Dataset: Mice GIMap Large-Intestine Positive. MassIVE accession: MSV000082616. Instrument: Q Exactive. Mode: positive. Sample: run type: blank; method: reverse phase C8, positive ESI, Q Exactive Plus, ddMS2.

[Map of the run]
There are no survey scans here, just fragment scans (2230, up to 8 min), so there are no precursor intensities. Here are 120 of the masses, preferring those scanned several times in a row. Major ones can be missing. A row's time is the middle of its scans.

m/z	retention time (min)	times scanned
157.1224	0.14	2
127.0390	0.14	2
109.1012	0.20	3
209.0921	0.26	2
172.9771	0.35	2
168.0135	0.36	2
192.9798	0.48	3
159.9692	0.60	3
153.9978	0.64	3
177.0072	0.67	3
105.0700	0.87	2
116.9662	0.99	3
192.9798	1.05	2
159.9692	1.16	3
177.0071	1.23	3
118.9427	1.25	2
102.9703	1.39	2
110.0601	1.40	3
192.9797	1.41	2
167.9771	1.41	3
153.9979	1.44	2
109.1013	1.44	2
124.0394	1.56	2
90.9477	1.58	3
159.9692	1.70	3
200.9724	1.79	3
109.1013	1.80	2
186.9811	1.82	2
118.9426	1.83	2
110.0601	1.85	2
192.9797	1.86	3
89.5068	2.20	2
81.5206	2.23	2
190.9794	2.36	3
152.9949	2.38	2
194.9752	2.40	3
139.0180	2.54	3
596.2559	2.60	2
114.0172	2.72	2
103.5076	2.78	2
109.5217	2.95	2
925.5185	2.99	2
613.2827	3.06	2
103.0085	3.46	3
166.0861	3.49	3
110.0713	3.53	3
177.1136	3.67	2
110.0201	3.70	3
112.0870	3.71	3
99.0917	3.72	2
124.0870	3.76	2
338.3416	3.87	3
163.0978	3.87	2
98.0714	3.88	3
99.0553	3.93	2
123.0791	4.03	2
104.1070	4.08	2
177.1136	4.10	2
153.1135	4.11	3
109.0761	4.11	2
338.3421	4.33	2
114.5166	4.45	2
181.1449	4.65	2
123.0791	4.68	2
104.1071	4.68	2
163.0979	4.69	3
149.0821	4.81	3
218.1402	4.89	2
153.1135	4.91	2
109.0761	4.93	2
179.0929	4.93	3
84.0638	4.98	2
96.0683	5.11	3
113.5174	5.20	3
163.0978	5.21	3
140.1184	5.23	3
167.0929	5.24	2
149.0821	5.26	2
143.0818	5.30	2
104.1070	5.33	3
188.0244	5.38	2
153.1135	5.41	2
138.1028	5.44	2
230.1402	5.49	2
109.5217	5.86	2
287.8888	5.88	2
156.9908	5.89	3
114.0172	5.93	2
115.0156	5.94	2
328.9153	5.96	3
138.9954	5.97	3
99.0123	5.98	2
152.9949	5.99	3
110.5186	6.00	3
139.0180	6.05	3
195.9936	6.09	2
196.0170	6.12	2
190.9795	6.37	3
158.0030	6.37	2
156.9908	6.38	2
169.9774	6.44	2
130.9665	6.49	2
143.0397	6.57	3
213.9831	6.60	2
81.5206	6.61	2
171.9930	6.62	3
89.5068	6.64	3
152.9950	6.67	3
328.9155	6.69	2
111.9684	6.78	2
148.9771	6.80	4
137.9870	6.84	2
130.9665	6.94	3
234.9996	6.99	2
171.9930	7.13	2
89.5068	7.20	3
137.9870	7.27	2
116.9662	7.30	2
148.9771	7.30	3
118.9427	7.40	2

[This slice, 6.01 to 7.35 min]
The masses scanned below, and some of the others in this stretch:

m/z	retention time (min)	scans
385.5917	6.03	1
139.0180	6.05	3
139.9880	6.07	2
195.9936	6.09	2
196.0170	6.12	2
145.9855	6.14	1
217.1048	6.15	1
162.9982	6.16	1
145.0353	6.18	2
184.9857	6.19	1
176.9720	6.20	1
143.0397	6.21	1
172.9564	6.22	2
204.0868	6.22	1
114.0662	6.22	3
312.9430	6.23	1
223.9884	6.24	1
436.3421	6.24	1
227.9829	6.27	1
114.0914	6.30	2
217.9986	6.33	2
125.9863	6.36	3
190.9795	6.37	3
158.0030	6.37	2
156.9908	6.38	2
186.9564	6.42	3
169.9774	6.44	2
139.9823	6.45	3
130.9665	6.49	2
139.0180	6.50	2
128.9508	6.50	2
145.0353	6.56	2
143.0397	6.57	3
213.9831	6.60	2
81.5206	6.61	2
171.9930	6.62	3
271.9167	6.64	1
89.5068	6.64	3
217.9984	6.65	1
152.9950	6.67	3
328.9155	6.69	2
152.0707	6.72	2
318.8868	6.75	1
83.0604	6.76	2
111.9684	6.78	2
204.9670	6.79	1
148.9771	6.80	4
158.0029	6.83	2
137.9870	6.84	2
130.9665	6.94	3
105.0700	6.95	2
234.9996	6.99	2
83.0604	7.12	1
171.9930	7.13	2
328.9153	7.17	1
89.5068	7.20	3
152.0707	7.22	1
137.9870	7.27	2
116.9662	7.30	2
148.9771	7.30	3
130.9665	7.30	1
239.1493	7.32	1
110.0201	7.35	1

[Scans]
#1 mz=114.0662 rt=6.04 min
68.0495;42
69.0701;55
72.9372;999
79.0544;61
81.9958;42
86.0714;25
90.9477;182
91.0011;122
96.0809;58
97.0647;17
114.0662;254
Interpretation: Tentative composition C4H8N3O+. Some main peaks are unassigned, so the spectrum may be mixed.

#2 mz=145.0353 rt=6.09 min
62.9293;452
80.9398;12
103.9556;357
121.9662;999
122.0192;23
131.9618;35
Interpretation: Reads as inorganic or metal-containing ion. This scan alone may not settle the call.

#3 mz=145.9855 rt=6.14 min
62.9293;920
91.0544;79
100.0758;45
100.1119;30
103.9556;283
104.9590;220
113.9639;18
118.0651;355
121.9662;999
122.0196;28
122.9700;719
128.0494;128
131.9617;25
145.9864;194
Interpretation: Reads as inorganic or metal-containing ion.

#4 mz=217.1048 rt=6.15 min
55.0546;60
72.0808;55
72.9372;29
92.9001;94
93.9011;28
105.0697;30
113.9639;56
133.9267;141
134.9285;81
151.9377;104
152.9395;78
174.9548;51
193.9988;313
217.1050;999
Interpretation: Tentative composition C8H18NaO5+. This scan alone may not settle the call.

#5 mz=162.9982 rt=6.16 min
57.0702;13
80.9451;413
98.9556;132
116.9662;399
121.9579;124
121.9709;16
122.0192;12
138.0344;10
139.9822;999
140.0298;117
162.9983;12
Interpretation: Reads as inorganic or metal-containing ion.

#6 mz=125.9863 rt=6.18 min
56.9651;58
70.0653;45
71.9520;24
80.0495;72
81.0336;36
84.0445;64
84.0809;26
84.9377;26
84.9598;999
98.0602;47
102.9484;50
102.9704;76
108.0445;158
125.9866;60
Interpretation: Likely calcium adduct ion: CaC3H4NO2+.

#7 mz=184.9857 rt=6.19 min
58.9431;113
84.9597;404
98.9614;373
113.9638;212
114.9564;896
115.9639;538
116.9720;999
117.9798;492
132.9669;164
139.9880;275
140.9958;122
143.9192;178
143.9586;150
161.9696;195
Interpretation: Reads as inorganic or metal-containing ion.

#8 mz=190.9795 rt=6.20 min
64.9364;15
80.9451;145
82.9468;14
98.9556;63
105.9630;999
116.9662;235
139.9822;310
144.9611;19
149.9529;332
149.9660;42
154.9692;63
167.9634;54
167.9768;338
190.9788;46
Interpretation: Reads as inorganic or metal-containing ion.

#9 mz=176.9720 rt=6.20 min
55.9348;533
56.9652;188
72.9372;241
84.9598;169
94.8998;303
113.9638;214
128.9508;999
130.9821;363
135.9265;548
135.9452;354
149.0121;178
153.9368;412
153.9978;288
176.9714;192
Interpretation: Reads as inorganic or metal-containing ion.

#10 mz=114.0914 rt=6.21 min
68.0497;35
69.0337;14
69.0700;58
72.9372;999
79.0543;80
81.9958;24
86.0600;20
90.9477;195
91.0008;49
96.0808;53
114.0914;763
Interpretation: Tentative composition C6H12NO+. Some main peaks are unassigned, so the spectrum may be mixed.

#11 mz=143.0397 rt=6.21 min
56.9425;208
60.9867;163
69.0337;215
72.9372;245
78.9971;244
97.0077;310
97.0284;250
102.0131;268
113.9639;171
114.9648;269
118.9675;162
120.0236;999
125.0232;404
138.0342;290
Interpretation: Fragments with one fitting formula: 69.0337 C4H5O+.

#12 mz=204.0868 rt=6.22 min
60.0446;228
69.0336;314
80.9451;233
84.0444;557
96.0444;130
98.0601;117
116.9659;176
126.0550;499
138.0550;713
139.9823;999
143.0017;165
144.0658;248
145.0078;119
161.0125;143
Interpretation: Composition C8H14NO5+; not identified further. Class: Organooxygen compounds.
Annotated peaks:
  60.0446 = C2H6NO+
  69.0336 = C4H5O+
  84.0444 = C4H6NO+
  96.0444 = C5H6NO+
  98.0601 = C5H8NO+
  126.0550 = C6H8NO2+ loss of C2H6O3
  138.0550 = C7H8NO2+
  144.0658 = C6H10NO3+ loss of C2H4O2

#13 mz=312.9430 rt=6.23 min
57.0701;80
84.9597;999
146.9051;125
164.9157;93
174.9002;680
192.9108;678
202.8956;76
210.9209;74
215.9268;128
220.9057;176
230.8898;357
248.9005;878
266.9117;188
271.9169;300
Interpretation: Reads as inorganic or metal-containing ion.

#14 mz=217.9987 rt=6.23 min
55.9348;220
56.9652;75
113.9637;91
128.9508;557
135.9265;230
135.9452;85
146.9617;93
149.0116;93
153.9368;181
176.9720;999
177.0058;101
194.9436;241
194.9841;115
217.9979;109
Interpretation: Reads as inorganic or metal-containing ion.

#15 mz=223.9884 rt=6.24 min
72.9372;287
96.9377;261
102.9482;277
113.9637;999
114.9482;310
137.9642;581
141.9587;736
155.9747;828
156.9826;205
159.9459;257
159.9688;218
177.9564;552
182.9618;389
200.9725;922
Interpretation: Reads as inorganic or metal-containing ion.

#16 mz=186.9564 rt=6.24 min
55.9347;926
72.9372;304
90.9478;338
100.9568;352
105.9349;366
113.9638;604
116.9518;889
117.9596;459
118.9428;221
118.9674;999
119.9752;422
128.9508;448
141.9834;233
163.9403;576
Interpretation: Reads as inorganic or metal-containing ion.

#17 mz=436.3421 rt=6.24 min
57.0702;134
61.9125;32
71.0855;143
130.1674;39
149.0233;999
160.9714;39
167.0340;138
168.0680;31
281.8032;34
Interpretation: Ion C26H46NO4+, likely [M+NH4]+ of C26H42O4; structure open. Class: Benzene and substituted derivatives.
Chance of each structure for C26H42O4 [M+NH4]+:
  Dinonyl phthalate, CCCCCCCCCOC(=O)c1ccccc1C(=O)OCCCCCCCCC 11%
  Octyl decyl phthalate, CCCCCCCCCCOC(=O)c1ccccc1C(=O)OCCCCCCCC 5%
  1-O-heptyl 2-O-undecyl benzene-1,2-dicarboxylate, CCCCCCCCCCCOC(=O)c1ccccc1C(=O)OCCCCCCC 4%
  bis(2-ethylheptyl) benzene-1,2-dicarboxylate, CCCCCC(CC)COC(=O)c1ccccc1C(=O)OCC(CC)CCCCC 3%
  something else 77%
Annotated peaks:
  57.0702 = C4H9+
  71.0855 = C5H11+
  149.0233 = C8H5O3+
  167.0340 = C8H7O4+

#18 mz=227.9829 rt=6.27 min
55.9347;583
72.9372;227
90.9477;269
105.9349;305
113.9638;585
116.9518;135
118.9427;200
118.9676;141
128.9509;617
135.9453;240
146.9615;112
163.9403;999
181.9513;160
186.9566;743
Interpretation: Reads as inorganic or metal-containing ion.

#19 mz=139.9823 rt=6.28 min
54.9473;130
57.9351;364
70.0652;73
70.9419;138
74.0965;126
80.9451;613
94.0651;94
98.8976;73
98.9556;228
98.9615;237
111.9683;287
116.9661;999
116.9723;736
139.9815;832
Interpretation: Reads as inorganic or metal-containing ion.

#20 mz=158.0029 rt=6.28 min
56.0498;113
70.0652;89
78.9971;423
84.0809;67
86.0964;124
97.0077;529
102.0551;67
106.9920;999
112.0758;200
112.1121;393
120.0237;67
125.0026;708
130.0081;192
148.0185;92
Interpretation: Precursor loses CO to 130.0081.

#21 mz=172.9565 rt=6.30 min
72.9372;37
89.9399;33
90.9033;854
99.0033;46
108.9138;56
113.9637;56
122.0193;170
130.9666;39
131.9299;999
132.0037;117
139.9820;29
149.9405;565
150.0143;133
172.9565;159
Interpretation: Reads as inorganic or metal-containing ion.

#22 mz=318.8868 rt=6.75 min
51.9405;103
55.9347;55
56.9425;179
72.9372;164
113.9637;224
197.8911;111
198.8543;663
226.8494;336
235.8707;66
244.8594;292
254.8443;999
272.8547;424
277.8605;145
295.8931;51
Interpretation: Reads as inorganic or metal-containing ion.

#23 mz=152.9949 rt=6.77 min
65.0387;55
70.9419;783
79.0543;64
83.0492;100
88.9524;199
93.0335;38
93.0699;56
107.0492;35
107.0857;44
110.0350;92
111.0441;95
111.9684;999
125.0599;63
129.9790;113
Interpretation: Reads as inorganic or metal-containing ion. This scan alone may not settle the call.

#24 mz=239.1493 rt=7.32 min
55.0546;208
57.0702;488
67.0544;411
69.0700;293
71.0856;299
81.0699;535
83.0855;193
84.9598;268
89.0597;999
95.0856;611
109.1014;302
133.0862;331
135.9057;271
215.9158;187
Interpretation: Composition C10H23O6+; not identified further.
Annotated peaks:
  55.0546 = C4H7+
  57.0702 = C4H9+
  67.0544 = C5H7+
  69.0700 = C5H9+
  71.0856 = C5H11+
  81.0699 = C6H9+
  83.0855 = C6H11+
  89.0597 = C4H9O2+
  95.0856 = C7H11+
  109.1014 = C8H13+
  133.0862 = C6H13O3+

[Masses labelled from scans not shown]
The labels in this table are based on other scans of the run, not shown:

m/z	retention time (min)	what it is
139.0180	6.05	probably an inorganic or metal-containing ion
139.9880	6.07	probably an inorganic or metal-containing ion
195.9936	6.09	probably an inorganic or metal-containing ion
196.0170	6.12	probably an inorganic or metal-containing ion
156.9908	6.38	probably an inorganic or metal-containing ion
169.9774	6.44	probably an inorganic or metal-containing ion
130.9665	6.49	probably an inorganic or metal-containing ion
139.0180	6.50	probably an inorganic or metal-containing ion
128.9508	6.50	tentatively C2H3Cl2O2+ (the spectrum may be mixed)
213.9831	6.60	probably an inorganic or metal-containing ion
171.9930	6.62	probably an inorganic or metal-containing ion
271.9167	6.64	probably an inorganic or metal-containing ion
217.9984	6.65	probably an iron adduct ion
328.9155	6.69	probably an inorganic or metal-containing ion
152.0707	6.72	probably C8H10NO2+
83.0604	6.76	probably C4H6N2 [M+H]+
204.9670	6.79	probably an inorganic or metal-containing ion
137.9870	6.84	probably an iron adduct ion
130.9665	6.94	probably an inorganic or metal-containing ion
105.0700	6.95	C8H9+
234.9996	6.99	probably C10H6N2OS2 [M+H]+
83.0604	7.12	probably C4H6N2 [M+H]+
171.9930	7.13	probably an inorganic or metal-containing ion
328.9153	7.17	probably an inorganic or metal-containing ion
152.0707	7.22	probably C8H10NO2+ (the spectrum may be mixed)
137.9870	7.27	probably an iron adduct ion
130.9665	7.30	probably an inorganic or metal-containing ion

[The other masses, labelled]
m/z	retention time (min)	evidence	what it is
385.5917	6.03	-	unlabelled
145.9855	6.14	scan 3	probably an inorganic or metal-containing ion
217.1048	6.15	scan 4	tentatively C8H18NaO5+
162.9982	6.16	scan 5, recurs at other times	probably an inorganic or metal-containing ion (perhaps background, or a peak's tail)
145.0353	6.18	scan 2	probably an inorganic or metal-containing ion
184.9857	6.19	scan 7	probably an inorganic or metal-containing ion
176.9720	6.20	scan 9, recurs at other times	probably an inorganic or metal-containing ion (perhaps background, or a peak's tail)
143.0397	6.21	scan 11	unlabelled
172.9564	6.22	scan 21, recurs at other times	probably an inorganic or metal-containing ion (perhaps background, or a peak's tail)
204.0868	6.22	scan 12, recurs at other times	C8H14NO5+ (perhaps background, or a peak's tail)
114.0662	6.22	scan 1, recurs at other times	tentatively C4H8N3O+ (the spectrum may be mixed) (perhaps background, or a peak's tail)
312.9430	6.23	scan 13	probably an inorganic or metal-containing ion
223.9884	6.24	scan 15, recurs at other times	probably an inorganic or metal-containing ion (perhaps background, or a peak's tail)
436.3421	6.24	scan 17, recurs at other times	probably C26H42O4 [M+NH4]+ (perhaps background, or a peak's tail)
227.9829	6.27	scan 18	probably an inorganic or metal-containing ion
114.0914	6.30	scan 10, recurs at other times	tentatively C6H12NO+ (the spectrum may be mixed) (perhaps background, or a peak's tail)
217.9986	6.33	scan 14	probably an inorganic or metal-containing ion
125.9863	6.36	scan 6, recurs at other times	probably a calcium adduct ion (perhaps background, or a peak's tail)
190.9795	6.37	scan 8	probably an inorganic or metal-containing ion
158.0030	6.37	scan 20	unlabelled
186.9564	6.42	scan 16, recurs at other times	probably an inorganic or metal-containing ion (perhaps background, or a peak's tail)
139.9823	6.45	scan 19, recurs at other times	probably an inorganic or metal-containing ion (perhaps background, or a peak's tail)
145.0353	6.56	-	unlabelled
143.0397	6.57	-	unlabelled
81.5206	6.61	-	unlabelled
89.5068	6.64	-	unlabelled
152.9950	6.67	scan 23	probably an inorganic or metal-containing ion
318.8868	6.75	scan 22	probably an inorganic or metal-containing ion
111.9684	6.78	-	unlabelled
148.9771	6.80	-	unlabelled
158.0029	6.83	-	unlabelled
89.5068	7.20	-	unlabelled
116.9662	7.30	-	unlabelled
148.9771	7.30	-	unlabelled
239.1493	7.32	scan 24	C10H23O6+
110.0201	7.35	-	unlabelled